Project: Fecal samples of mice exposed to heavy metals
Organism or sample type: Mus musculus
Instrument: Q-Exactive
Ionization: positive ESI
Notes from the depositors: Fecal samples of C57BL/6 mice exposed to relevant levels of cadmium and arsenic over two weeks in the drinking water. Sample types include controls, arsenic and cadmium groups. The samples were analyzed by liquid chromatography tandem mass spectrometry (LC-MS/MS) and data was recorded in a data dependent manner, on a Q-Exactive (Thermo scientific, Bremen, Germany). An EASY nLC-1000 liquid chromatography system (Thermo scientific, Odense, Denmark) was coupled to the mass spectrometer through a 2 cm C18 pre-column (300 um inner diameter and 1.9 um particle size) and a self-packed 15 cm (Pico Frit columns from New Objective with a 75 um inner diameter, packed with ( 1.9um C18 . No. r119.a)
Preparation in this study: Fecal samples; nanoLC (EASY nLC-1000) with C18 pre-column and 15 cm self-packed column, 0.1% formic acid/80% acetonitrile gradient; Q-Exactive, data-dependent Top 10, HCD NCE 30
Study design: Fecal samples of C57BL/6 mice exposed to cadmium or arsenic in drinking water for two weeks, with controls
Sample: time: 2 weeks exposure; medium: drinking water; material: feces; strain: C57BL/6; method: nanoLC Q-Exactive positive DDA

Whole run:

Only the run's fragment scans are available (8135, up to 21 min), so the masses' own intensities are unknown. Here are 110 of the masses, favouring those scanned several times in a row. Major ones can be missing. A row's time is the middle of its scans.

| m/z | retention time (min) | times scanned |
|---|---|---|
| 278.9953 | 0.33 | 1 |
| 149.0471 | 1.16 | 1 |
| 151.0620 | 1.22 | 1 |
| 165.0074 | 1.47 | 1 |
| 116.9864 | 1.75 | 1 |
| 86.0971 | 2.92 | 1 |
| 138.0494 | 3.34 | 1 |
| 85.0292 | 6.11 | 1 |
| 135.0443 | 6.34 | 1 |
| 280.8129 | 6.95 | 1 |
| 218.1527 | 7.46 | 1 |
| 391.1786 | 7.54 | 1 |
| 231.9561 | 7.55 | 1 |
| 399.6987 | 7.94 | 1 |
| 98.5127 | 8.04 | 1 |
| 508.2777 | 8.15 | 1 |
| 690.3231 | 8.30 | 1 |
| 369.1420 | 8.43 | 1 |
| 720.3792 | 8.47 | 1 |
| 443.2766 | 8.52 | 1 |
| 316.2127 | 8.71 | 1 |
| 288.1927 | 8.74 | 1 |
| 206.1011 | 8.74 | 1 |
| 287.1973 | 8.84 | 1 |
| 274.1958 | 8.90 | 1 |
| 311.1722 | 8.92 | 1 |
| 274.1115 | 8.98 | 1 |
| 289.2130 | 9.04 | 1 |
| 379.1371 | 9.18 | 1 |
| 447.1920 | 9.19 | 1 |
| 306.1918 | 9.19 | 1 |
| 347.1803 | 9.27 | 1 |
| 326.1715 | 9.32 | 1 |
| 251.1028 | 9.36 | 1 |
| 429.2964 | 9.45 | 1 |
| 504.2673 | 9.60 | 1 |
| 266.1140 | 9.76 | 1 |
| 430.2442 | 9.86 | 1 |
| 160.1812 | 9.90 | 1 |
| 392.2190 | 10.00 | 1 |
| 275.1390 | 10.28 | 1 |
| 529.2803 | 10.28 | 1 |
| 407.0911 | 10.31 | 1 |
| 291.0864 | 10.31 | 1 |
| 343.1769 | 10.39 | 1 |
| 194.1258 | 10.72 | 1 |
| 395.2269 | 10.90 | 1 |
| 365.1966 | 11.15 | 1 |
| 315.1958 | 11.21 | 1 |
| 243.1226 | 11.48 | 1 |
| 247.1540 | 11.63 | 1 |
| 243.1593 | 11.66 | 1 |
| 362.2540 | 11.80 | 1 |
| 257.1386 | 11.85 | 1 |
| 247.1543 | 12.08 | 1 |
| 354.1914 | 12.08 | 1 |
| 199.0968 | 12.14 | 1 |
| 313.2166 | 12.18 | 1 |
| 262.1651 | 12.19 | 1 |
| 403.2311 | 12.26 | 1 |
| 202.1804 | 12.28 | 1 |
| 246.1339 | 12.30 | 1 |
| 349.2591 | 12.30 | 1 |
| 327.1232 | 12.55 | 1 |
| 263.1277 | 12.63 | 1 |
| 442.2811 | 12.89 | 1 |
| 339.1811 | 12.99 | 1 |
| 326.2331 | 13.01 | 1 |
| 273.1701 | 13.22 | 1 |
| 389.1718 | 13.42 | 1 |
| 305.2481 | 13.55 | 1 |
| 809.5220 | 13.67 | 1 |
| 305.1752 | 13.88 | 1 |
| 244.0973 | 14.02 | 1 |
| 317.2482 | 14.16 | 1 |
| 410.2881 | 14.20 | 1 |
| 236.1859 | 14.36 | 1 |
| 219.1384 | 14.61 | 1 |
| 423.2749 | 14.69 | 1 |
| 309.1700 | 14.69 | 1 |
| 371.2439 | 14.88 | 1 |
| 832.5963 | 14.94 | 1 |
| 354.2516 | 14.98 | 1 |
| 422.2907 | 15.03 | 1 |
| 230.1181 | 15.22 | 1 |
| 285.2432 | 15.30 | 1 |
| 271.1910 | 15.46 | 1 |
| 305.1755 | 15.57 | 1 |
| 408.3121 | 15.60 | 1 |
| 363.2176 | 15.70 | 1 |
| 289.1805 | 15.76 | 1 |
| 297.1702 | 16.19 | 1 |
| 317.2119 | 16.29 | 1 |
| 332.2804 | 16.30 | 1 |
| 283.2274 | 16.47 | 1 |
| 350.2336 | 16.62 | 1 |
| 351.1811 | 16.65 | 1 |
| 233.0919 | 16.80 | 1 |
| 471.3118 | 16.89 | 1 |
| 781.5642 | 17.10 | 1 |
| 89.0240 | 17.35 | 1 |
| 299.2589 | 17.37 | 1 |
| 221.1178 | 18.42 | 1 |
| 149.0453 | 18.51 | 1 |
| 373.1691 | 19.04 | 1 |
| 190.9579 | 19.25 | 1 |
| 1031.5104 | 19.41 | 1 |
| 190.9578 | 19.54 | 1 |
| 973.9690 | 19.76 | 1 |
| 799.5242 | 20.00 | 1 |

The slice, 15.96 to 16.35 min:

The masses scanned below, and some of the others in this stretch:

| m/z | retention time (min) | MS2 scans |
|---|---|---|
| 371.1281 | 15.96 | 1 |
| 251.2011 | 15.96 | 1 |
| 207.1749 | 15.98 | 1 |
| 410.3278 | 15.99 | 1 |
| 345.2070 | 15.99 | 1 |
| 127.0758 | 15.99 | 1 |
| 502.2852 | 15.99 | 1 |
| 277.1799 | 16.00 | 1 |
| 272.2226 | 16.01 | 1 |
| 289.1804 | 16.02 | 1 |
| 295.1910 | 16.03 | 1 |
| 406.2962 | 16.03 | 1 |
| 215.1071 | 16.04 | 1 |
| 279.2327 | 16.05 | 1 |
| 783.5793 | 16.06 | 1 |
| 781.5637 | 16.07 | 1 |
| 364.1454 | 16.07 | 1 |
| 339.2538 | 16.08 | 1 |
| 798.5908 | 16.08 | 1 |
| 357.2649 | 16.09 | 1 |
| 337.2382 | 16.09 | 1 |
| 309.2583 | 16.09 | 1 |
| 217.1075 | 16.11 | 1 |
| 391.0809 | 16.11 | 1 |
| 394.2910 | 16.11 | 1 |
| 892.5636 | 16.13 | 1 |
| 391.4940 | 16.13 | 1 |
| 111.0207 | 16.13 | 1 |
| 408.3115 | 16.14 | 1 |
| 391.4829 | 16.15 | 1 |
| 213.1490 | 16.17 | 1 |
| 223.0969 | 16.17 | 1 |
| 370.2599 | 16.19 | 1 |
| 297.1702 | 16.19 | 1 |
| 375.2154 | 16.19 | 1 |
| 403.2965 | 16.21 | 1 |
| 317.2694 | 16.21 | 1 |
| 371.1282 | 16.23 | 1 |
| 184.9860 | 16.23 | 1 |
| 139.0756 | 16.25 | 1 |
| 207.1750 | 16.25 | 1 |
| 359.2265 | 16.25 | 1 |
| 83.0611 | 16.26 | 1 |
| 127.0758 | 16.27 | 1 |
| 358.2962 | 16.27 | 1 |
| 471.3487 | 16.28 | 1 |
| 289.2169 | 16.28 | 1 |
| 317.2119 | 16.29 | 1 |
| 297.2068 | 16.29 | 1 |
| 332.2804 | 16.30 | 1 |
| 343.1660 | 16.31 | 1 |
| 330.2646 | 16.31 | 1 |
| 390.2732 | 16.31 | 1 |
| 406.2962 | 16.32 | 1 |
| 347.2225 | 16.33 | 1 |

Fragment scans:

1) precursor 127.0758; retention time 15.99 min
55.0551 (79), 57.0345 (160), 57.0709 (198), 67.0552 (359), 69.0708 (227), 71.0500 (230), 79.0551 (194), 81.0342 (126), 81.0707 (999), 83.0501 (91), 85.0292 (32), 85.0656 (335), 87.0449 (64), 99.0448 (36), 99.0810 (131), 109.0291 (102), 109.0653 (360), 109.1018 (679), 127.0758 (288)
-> Ion C7H11O2+, likely [M+H]+ of C7H10O2; structure open. Estimated probability 0.88.
Peak formulas, by exact mass: 55.0551: C4H7+ (C3H4O2 lost); 57.0345: C3H5O+ (C4H6O lost); 57.0709: C4H9+ (C3H2O2 lost); 67.0552: C5H7+ (C2H4O2 lost); 69.0708: C5H9+ (C2H2O2 lost); 71.0500: C4H7O+ (C3H4O lost); 79.0551: C6H7+ (CH4O2 lost); 81.0342: C5H5O+ (C2H6O lost); 81.0707: C6H9+ (CH2O2 lost); 83.0501: C5H7O+ (C2H4O lost); 85.0656: C5H9O+ (C2H2O lost); 87.0449: C4H7O2+ (C3H4 lost); 99.0810: C6H11O+ (CO lost); 109.0653: C7H9O+ (H2O lost); 127.0758: C7H11O2+ precursor

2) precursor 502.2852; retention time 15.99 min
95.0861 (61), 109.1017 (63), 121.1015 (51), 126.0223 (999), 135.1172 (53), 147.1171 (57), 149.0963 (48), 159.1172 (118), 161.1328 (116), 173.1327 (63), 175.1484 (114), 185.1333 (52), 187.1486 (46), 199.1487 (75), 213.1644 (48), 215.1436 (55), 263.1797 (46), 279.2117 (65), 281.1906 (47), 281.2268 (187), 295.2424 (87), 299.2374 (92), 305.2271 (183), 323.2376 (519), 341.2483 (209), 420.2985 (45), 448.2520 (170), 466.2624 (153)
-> Ion C25H44NO7S+, likely [M+H]+ of C25H43NO7S; structure open. Estimated probability 0.94. Likely class: Steroids and steroid derivatives.
Candidates for C25H43NO7S [M+H]+, with the chance of each: CC(CC(=O)NCCS(=O)(=O)O)C1CCC2C3C(O)C(O)C4CC(O)CCC4(C)C3CCC12C (in silico), p=13%; CC(CC(=O)NCCS(=O)(=O)O)C1CCC2C3C(O)CC4CC(O)CCC4(C)C3CC(O)C12C, p=6%; CC12CCC(O)CC1CC(O)C1C2CCC2(C)C(C(CO)CC(=O)NCCS(=O)(=O)O)CCC12 (in silico), p=3%; other, p=78%
Peak formulas, by exact mass: 95.0861: C7H11+; 109.1017: C8H13+; 121.1015: C9H13+; 126.0223: C2H8NO3S+; 135.1172: C10H15+; 147.1171: C11H15+; 149.0963: C10H13O+; 159.1172: C12H15+; 161.1328: C12H17+; 173.1327: C13H17+; 175.1484: C13H19+; 185.1333: C14H17+; 187.1486: C14H19+; 199.1487: C15H19+; 213.1644: C16H21+; 215.1436: C15H19O+; 263.1797: C20H23+; 295.2424: C22H31+; 299.2374: C21H31O+; 305.2271: C23H29+; 323.2376: C23H31O+; 341.2483: C23H33O2+; 420.2985: C21H42NO7+ (C4H2S lost); 448.2520: C25H38NO4S+ (3 H2O lost); 466.2624: C25H40NO5S+ (2 H2O lost)

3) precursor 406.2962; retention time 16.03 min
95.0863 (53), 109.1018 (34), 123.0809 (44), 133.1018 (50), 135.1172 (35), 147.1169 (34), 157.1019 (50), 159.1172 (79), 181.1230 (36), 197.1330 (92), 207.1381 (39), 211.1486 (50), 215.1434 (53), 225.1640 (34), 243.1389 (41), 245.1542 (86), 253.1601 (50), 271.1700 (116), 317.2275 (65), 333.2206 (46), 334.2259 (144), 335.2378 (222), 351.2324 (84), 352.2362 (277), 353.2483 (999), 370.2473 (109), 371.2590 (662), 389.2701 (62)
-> Tentatively 3,12-Diketocholanic acid, CC(CCC(=O)O)C1CCC2C3CCC4CC(=O)CCC4(C)C3CC(=O)C12C or a related isomer (C24H36O4, [M+NH4]+). Estimated probability 0.51. Likely class: Steroids and steroid derivatives.
Candidates for C24H36O4 [M+NH4]+, with the chance of each: 3,12-Diketocholanic acid, CC(CCC(=O)O)C1CCC2C3CCC4CC(=O)CCC4(C)C3CC(=O)C12C, p=37%; 3,7-Diketocholanic acid, CC(CCC(=O)O)C1CCC2C3C(=O)CC4CC(=O)CCC4(C)C3CCC12C, p=11%; 3,6-Diketocholanic acid, CC(CCC(=O)O)C1CCC2C3CC(=O)C4CC(=O)CCC4(C)C3CCC12C, p=5%; 3beta-Hydroxy-19-oxochol-5-en-24-oic Acid, CC(CCC(=O)O)C1CCC2C3CC=C4CC(O)CCC4(C=O)C3CCC12C, p=5%; 7,12-Dioxo-5beta-cholan-24-oic acid, CC(CCC(=O)O)C1CCC2C3C(=O)CC4CCCCC4(C)C3CC(=O)C12C, p=4%; other, p=38%
Peak formulas, by exact mass: 95.0863: C7H11+; 123.0809: C8H11O+; 133.1018: C10H13+; 157.1019: C12H13+; 159.1172: C12H15+; 197.1330: C15H17+; 211.1486: C16H19+; 215.1434: C15H19O+ (C9H21NO3 lost); 245.1542: C16H21O2+ (C8H19NO2 lost); 317.2275: C24H29+; 335.2378: C24H31O+; 353.2483: C24H33O2+ (2 H2O + NH3 lost); 371.2590: C24H35O3+ (H2O + NH3 lost); 389.2701: C24H37O4+ (NH3 lost)

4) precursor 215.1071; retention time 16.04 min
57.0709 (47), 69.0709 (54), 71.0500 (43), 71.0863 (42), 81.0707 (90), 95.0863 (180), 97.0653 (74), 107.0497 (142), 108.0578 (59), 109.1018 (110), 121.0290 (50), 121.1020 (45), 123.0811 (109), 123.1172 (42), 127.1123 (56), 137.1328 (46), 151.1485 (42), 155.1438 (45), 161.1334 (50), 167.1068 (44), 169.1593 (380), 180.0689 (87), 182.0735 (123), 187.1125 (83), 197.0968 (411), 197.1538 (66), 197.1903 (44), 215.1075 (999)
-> Ion C14H15O2+, likely [M+H]+ of C14H14O2; structure open. Estimated probability 0.77.
Peak formulas, by exact mass: 57.0709: C4H9+ (C10H6O2 lost); 69.0709: C5H9+ (C9H6O2 lost); 71.0500: C4H7O+ (C10H8O lost); 81.0707: C6H9+ (C8H6O2 lost); 95.0863: C7H11+ (C7H4O2 lost); 97.0653: C6H9O+ (C8H6O lost); 107.0497: C7H7O+ (C7H8O lost); 108.0578: C7H8O+•; 121.0290: C7H5O2+ (C7H10 lost); 123.0811: C8H11O+ (C6H4O lost); 182.0735: C13H10O+•; 187.1125: C13H15O+ (CO lost); 197.0968: C14H13O+ (H2O lost); 215.1075: C14H15O2+ precursor

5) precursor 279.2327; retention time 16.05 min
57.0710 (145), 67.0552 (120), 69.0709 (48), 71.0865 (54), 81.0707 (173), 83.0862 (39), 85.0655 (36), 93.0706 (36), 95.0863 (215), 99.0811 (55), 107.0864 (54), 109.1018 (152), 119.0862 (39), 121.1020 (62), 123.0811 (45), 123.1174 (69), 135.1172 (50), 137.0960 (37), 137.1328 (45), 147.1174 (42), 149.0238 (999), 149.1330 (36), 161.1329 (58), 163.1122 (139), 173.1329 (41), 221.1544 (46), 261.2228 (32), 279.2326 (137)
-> Ion formula C18H31O2+; adduct and structure open.

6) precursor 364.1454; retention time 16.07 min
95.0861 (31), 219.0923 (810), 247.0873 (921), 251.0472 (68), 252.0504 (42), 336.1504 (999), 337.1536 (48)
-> Ion C24H18N3O+, likely [M+H]+ of C24H17N3O; structure open. Estimated probability 0.98. Likely class: Indoles and derivatives.
Peak formulas, by exact mass: 219.0923: C15H11N2+ (C9H7NO lost); 247.0873: C16H11N2O+ (C8H7N lost); 336.1504: C23H18N3+ (CO lost)

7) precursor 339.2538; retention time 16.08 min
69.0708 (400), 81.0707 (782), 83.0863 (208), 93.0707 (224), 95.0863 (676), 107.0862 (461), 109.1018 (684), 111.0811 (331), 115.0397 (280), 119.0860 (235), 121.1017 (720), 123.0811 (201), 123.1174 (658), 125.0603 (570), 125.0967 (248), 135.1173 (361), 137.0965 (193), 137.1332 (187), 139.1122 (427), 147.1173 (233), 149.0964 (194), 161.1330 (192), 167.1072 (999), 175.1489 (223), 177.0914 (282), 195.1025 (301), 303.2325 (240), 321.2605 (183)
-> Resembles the [M+H-H2O]+ spectrum of FA 18:1;O2 (m/z 297.2424); the precursor differs by +C2H2O. Ion formula C20H35O4+. Treat the relationship as a lead only.
Peak formulas, by exact mass: 69.0708: C5H9+; 81.0707: C6H9+; 83.0863: C6H11+; 93.0707: C7H9+; 95.0863: C7H11+; 107.0862: C8H11+; 109.1018: C8H13+; 111.0811: C7H11O+; 119.0860: C9H11+; 121.1017: C9H13+; 123.0811: C8H11O+; 123.1174: C9H15+; 125.0603: C7H9O2+; 125.0967: C8H13O+; 135.1173: C10H15+; 137.0965: C9H13O+; 137.1332: C10H17+; 139.1122: C9H15O+; 147.1173: C11H15+ (C9H20O4 lost); 149.0964: C10H13O+ (C10H22O3 lost); 161.1330: C12H17+ (C8H18O4 lost); 167.1072: C10H15O2+ (C10H20O2 lost); 177.0914: C11H13O2+; 303.2325: C20H31O2+ (2 H2O lost)

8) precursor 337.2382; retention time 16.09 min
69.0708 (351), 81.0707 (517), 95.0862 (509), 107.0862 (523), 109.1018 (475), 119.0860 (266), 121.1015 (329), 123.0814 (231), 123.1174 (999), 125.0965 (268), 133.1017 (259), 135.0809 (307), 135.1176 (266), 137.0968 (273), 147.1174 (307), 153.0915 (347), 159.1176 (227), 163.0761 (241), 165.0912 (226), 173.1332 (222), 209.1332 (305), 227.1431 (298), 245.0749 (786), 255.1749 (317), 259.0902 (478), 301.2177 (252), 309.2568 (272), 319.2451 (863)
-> Ion C20H33O4+, likely [M+H]+ of C20H32O4; structure open. Estimated probability 0.85.
Peak formulas, by exact mass: 69.0708: C5H9+; 81.0707: C6H9+; 95.0862: C7H11+; 107.0862: C8H11+; 109.1018: C8H13+; 119.0860: C9H11+; 121.1015: C9H13+; 123.0814: C8H11O+; 123.1174: C9H15+; 125.0965: C8H13O+; 133.1017: C10H13+; 135.0809: C9H11O+; 135.1176: C10H15+; 137.0968: C9H13O+; 147.1174: C11H15+ (C9H18O4 lost); 153.0915: C9H13O2+ (C11H20O2 lost); 159.1176: C12H15+ (C8H18O4 lost); 163.0761: C10H11O2+ (C10H22O2 lost); 165.0912: C10H13O2+ (C10H20O2 lost); 173.1332: C13H17+ (C7H16O4 lost); 255.1749: C18H23O+; 301.2177: C20H29O2+ (2 H2O lost)

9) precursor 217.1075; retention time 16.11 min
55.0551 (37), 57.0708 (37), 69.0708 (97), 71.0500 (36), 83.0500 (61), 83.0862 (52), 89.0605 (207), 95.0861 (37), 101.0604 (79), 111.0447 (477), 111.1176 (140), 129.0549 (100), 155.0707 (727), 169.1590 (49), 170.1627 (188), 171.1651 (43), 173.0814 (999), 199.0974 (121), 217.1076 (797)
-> Tentatively Lactone G (AA-DEG), O=C1CCCCC(=O)OCCOCCO1 (C10H16O5, [M+H]+). Estimated probability 0.60.
Candidates for C10H16O5 [M+H]+, with the chance of each: Lactone G (AA-DEG), O=C1CCCCC(=O)OCCOCCO1, p=60%; other, p=40%
Peak formulas, by exact mass: 69.0708: C5H9+ (C5H8O5 lost); 83.0500: C5H7O+ (C5H10O4 lost); 83.0862: C6H11+ (C4H6O5 lost); 89.0605: C4H9O2+ (C6H8O3 lost); 101.0604: C5H9O2+ (C5H8O3 lost); 111.0447: C6H7O2+ (C4H10O3 lost); 111.1176: C8H15+ (C2H2O5 lost); 129.0549: C6H9O3+ (C4H8O2 lost); 155.0707: C8H11O3+ (C2H6O2 lost); 173.0814: C8H13O4+ (C2H4O lost); 199.0974: C10H15O4+ (H2O lost); 217.1076: C10H17O5+ precursor

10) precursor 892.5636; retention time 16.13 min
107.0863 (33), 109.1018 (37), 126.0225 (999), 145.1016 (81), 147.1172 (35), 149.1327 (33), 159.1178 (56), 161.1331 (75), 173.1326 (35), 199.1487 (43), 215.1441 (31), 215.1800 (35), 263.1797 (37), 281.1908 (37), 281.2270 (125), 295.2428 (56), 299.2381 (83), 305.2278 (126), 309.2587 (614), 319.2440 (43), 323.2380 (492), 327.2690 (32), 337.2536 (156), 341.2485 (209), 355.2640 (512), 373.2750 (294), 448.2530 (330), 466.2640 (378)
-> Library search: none. No formula scored well. By mass alone: 161.1331 C12H17+, 159.1178 C12H15+, 145.1016 C11H13+.

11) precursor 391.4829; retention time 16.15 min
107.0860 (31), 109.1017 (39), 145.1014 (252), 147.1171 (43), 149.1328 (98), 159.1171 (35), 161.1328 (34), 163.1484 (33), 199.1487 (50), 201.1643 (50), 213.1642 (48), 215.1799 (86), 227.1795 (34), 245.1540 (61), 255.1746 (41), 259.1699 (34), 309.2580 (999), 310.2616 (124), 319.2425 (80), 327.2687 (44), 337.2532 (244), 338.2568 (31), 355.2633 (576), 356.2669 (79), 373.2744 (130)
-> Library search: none. No formula scored well. By mass alone: 149.1328 C11H17+, 145.1014 C11H13+.

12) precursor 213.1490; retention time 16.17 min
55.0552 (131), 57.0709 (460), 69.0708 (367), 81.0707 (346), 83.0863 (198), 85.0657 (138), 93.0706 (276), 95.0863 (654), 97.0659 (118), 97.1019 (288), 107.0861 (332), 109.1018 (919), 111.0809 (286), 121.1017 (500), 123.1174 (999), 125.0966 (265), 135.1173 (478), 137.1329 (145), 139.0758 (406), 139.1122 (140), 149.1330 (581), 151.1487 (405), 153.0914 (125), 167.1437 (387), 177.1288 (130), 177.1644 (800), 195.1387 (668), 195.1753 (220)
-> Ion C12H21O3+, likely [M+H]+ of C12H20O3; structure open. Estimated probability 0.79.
Peak formulas, by exact mass: 55.0552: C4H7+ (C8H14O3 lost); 57.0709: C4H9+ (C8H12O3 lost); 69.0708: C5H9+ (C7H12O3 lost); 81.0707: C6H9+ (C6H12O3 lost); 83.0863: C6H11+ (C6H10O3 lost); 85.0657: C5H9O+ (C7H12O2 lost); 93.0706: C7H9+ (C5H12O3 lost); 95.0863: C7H11+ (C5H10O3 lost); 97.0659: C6H9O+ (C6H12O2 lost); 97.1019: C7H13+ (C5H8O3 lost); 107.0861: C8H11+ (C4H10O3 lost); 109.1018: C8H13+ (C4H8O3 lost); 111.0809: C7H11O+ (C5H10O2 lost); 121.1017: C9H13+ (C3H8O3 lost); 123.1174: C9H15+ (C3H6O3 lost); 125.0966: C8H13O+ (C4H8O2 lost); 135.1173: C10H15+ (C2H6O3 lost); 137.1329: C10H17+ (C2H4O3 lost); 139.0758: C8H11O2+ (C4H10O lost); 139.1122: C9H15O+ (C3H6O2 lost); 149.1330: C11H17+ (CH2O2 + H2O lost); 151.1487: C11H19+ (CH2O3 lost); 153.0914: C9H13O2+ (C3H8O lost); 167.1437: C11H19O+ (CH2O2 lost); 177.1288: C12H17O+ (2 H2O lost); 195.1387: C12H19O2+ (H2O lost)

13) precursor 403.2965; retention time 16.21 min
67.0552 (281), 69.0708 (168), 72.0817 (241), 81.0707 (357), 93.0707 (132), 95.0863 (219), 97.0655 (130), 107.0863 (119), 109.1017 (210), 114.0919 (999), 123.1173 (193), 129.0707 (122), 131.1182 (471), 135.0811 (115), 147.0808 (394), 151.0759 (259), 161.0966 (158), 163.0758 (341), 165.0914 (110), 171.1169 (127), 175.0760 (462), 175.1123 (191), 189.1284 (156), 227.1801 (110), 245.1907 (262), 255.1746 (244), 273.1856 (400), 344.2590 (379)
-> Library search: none. Ranked ion formulas (unconfirmed): C24H39N2O3+, score 0.82. The first would be C24H38N2O3 as [M+H]+. Under C24H39N2O3+: assigned ions: 344.2590 C22H34NO2+, 273.1856 C18H25O2+, 255.1746 C18H23O+, 245.1907 C17H25O+, 227.1801 C17H23+, 189.1284 C13H17O+, 175.1123 C12H15O+, 175.0760 C11H11O2+, 171.1169 C13H15+, 165.0914 C10H13O2+, 163.0758 C10H11O2+, 161.0966 C11H13O+, 151.0759 C9H11O2+, 147.0808 C10H11O+, 135.0811 C9H11O+, 131.1182 C6H15N2O+, 129.0707 C10H9+, 123.1173 C9H15+, 114.0919 C6H12NO+, 109.1017 C8H13+, 107.0863 C8H11+, 97.0655 C6H9O+, 95.0863 C7H11+, 93.0707 C7H9+, 81.0707 C6H9+, 72.0817 C4H10N+, 69.0708 C5H9+, 67.0552 C5H7+.

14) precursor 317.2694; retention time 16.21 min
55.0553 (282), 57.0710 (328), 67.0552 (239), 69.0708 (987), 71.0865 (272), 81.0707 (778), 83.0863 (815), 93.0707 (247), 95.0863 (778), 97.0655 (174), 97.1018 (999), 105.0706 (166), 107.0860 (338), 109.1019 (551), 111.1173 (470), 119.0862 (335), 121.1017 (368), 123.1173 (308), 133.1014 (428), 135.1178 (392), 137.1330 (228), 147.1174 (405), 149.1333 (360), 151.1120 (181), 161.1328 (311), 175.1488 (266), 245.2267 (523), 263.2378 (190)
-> Likely 9,10-Dihydroxystearic acid, CCCCCCCCC(O)C(O)CCCCCCCC(=O)O or a close isomer (C18H36O4, [M+H]+). Estimated probability 0.84. Likely class: Fatty Acyls.
Peak formulas, by exact mass: 55.0553: C4H7+; 57.0710: C4H9+; 67.0552: C5H7+; 69.0708: C5H9+; 71.0865: C5H11+; 81.0707: C6H9+; 83.0863: C6H11+; 93.0707: C7H9+; 95.0863: C7H11+; 97.0655: C6H9O+; 97.1018: C7H13+; 105.0706: C8H9+; 107.0860: C8H11+; 109.1019: C8H13+; 111.1173: C8H15+; 119.0862: C9H11+; 121.1017: C9H13+; 123.1173: C9H15+; 133.1014: C10H13+; 135.1178: C10H15+; 137.1330: C10H17+; 147.1174: C11H15+; 149.1333: C11H17+; 151.1120: C10H15O+; 161.1328: C12H17+; 245.2267: C18H29+; 263.2378: C18H31O+ (3 H2O lost)

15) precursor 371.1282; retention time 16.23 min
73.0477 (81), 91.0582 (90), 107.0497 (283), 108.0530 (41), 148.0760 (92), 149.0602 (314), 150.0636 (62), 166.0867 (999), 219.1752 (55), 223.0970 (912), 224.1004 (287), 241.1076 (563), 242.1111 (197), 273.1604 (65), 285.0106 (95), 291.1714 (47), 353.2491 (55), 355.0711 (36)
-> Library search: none. Ranked ion formulas (unconfirmed): C16H23N2O6S+, score 0.45. By mass alone: 107.0497 C7H7O+.

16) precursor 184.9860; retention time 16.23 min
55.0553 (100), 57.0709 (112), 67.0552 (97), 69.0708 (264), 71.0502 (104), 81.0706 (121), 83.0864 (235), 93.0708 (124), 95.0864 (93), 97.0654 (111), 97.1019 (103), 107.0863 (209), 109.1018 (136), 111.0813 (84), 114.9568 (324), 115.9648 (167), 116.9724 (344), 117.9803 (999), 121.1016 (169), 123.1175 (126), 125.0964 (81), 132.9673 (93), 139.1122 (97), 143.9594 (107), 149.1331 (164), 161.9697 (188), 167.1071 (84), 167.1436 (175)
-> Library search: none. No formula scored well.

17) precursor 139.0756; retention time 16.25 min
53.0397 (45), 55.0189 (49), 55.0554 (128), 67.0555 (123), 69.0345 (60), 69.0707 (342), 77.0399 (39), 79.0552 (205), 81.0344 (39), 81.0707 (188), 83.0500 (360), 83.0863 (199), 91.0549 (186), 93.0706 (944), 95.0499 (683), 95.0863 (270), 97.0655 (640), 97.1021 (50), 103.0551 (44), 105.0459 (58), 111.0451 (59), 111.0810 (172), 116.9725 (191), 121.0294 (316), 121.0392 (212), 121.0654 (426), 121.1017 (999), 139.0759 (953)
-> Ion C8H11O2+, likely [M+H]+ of C8H10O2; structure open. Estimated probability 0.96.
Peak formulas, by exact mass: 53.0397: C4H5+ (C4H6O2 lost); 55.0189: C3H3O+ (C5H8O lost); 55.0554: C4H7+ (C4H4O2 lost); 67.0555: C5H7+ (C3H4O2 lost); 69.0345: C4H5O+ (C4H6O lost); 69.0707: C5H9+ (C3H2O2 lost); 79.0552: C6H7+ (C2H4O2 lost); 81.0707: C6H9+ (C2H2O2 lost); 83.0500: C5H7O+ (C3H4O lost); 83.0863: C6H11+ (C2O2 lost); 91.0549: C7H7+ (CH4O2 lost); 93.0706: C7H9+ (CH2O2 lost); 95.0499: C6H7O+ (C2H4O lost); 95.0863: C7H11+ (CO2 lost); 97.0655: C6H9O+ (C2H2O lost); 103.0551: C8H7+ (2 H2O lost); 111.0451: C6H7O2+ (C2H4 lost); 111.0810: C7H11O+ (CO lost); 121.0654: C8H9O+ (H2O lost); 139.0759: C8H11O2+ precursor

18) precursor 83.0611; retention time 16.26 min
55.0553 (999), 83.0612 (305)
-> Ion C4H7N2+, likely [M+H]+ of C4H6N2; structure open.

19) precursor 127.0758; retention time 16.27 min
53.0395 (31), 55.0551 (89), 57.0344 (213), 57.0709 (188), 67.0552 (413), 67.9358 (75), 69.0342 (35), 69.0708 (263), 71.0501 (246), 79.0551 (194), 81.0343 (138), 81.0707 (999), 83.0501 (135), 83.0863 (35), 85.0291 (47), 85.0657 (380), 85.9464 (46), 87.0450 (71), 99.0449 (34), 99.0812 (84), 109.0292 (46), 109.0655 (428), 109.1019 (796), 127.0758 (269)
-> Ion C7H11O2+, likely [M+H]+ of C7H10O2; structure open. Estimated probability 0.88.
Peak formulas, by exact mass: 55.0551: C4H7+ (C3H4O2 lost); 57.0344: C3H5O+ (C4H6O lost); 57.0709: C4H9+ (C3H2O2 lost); 67.0552: C5H7+ (C2H4O2 lost); 69.0708: C5H9+ (C2H2O2 lost); 71.0501: C4H7O+ (C3H4O lost); 79.0551: C6H7+ (CH4O2 lost); 81.0343: C5H5O+ (C2H6O lost); 81.0707: C6H9+ (CH2O2 lost); 83.0501: C5H7O+ (C2H4O lost); 85.0291: C4H5O2+ (C3H6 lost); 85.0657: C5H9O+ (C2H2O lost); 87.0450: C4H7O2+ (C3H4 lost); 99.0812: C6H11O+ (CO lost); 109.0655: C7H9O+ (H2O lost); 127.0758: C7H11O2+ precursor

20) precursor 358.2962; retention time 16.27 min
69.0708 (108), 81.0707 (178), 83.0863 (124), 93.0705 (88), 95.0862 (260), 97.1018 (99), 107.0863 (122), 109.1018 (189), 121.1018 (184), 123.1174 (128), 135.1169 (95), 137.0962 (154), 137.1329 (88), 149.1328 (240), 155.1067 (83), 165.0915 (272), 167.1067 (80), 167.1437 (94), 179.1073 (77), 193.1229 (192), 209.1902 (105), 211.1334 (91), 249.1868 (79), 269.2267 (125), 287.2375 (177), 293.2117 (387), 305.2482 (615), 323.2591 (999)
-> Ion formula C20H40NO4+; adduct and structure open. Estimated probability 0.93.
Peak formulas, by exact mass: 69.0708: C5H9+; 81.0707: C6H9+; 83.0863: C6H11+; 93.0705: C7H9+; 95.0862: C7H11+; 97.1018: C7H13+; 107.0863: C8H11+; 109.1018: C8H13+; 121.1018: C9H13+; 123.1174: C9H15+; 135.1169: C10H15+; 137.0962: C9H13O+; 137.1329: C10H17+; 149.1328: C11H17+; 155.1067: C9H15O2+; 165.0915: C10H13O2+; 167.1067: C10H15O2+; 167.1437: C11H19O+ (C9H21NO3 lost); 179.1073: C11H15O2+; 193.1229: C12H17O2+; 209.1902: C14H25O+ (C6H15NO3 lost); 269.2267: C20H29+; 287.2375: C20H31O+; 305.2482: C20H33O2+ (2 H2O + NH3 lost); 323.2591: C20H35O3+ (H2O + NH3 lost)

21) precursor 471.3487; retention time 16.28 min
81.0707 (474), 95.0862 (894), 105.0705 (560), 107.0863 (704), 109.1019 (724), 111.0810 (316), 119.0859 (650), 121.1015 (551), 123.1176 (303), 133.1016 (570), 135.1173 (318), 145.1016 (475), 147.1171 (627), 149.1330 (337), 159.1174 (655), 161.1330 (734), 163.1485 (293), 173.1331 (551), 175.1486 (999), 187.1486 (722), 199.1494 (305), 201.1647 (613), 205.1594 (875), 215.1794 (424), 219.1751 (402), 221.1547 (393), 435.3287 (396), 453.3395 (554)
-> Ion formula C30H47O4+; adduct and structure open. Estimated probability 1.00. Likely class: Prenol lipids.
Peak formulas, by exact mass: 81.0707: C6H9+; 95.0862: C7H11+; 105.0705: C8H9+; 107.0863: C8H11+; 109.1019: C8H13+; 111.0810: C7H11O+; 119.0859: C9H11+; 121.1015: C9H13+; 123.1176: C9H15+; 133.1016: C10H13+; 135.1173: C10H15+; 145.1016: C11H13+; 147.1171: C11H15+; 149.1330: C11H17+; 159.1174: C12H15+; 161.1330: C12H17+; 163.1485: C12H19+; 173.1331: C13H17+; 175.1486: C13H19+; 187.1486: C14H19+; 199.1494: C15H19+; 201.1647: C15H21+; 205.1594: C14H21O+; 219.1751: C15H23O+; 221.1547: C14H21O2+; 435.3287: C30H43O2+ (2 H2O lost); 453.3395: C30H45O3+ (H2O lost)

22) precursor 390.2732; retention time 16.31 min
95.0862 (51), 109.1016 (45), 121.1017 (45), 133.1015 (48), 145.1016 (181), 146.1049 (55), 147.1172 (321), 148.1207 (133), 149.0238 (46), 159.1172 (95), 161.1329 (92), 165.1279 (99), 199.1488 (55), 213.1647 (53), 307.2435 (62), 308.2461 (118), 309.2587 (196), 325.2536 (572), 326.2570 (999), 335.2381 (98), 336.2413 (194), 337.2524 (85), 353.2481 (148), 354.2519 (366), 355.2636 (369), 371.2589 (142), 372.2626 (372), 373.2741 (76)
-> Ion formula C24H37O4+; adduct and structure open. What was isolated is the M+1 isotope of that ion.

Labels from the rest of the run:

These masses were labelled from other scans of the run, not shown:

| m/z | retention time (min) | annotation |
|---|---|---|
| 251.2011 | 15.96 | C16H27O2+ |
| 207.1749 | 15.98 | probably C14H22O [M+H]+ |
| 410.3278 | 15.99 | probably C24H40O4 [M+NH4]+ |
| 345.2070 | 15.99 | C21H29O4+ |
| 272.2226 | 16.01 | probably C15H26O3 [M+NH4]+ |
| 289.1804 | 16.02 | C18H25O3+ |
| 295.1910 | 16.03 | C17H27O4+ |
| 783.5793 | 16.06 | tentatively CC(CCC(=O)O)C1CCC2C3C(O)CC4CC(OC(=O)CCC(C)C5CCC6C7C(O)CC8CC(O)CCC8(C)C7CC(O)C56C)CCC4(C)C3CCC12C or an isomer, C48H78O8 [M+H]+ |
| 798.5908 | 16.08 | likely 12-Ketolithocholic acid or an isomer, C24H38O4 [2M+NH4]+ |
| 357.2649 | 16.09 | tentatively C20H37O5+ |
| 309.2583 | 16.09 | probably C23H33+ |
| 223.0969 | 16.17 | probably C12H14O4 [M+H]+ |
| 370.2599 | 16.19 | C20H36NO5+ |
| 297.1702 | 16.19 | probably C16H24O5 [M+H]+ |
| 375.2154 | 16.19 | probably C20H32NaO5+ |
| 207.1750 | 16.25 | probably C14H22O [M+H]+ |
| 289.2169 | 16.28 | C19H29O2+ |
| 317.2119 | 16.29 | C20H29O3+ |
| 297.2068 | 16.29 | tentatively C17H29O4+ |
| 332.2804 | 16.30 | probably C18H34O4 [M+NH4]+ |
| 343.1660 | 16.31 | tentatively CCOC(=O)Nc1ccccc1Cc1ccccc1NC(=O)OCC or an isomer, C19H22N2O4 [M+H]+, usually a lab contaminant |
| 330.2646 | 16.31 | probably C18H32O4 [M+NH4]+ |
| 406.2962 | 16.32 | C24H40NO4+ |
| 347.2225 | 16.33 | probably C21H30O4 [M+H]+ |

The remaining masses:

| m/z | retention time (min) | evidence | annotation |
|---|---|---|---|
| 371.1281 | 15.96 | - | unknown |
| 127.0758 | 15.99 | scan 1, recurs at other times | probably C7H10O2 [M+H]+ (perhaps background, or a peak's tail) |
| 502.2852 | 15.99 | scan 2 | probably C25H43NO7S [M+H]+ |
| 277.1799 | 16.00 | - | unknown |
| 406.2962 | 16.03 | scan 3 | tentatively 3,12-Diketocholanic acid or an isomer, C24H36O4 [M+NH4]+ |
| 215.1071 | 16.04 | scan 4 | probably C14H14O2 [M+H]+ |
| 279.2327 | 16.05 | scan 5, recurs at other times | probably C18H31O2+ (perhaps background, or a peak's tail) |
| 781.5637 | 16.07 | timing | probably [2M+H]+ of the molecule that gives 798.5908 (likely 12-Ketolithocholic acid or an isomer) |
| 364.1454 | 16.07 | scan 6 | probably C24H17N3O [M+H]+ |
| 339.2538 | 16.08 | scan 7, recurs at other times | C20H35O4+ (perhaps background, or a peak's tail) |
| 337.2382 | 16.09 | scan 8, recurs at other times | probably C20H32O4 [M+H]+ (perhaps background, or a peak's tail) |
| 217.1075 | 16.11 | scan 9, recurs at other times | tentatively Lactone G (AA-DEG), C10H16O5 [M+H]+, usually a lab contaminant (perhaps background, or a peak's tail) |
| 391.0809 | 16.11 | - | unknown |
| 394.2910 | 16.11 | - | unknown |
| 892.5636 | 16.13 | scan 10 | unknown |
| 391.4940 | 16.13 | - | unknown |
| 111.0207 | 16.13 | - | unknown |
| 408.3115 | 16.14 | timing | probably [M+NH4]+ of the molecule that gives 798.5908 (likely 12-Ketolithocholic acid or an isomer) |
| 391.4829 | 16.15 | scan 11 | unknown |
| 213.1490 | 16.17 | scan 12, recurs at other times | probably C12H20O3 [M+H]+ (perhaps background, or a peak's tail) |
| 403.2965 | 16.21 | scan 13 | unknown |
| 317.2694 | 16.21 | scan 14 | likely 9,10-Dihydroxystearic acid or an isomer, C18H36O4 [M+H]+ |
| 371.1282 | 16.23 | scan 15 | unknown |
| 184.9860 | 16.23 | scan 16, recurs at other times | unknown (perhaps background, or a peak's tail) |
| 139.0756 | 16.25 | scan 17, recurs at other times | probably C8H10O2 [M+H]+ (perhaps background, or a peak's tail) |
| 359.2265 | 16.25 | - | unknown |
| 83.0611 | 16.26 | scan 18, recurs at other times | probably C4H6N2 [M+H]+ (perhaps background, or a peak's tail) |
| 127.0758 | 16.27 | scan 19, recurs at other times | probably C7H10O2 [M+H]+ (perhaps background, or a peak's tail) |
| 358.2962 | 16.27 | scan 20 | C20H40NO4+ |
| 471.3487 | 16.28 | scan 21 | C30H47O4+ |
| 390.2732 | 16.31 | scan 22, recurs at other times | perhaps an isotope peak of C24H37O4+ (perhaps background, or a peak's tail) |

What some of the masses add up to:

- At 16.08 min, 3 masses probably come from one molecule, likely 12-Ketolithocholic acid or an isomer (C24H38O4): 798.5908 [2M+NH4]+, 408.3115 [M+NH4]+ and 781.5637 [2M+H]+.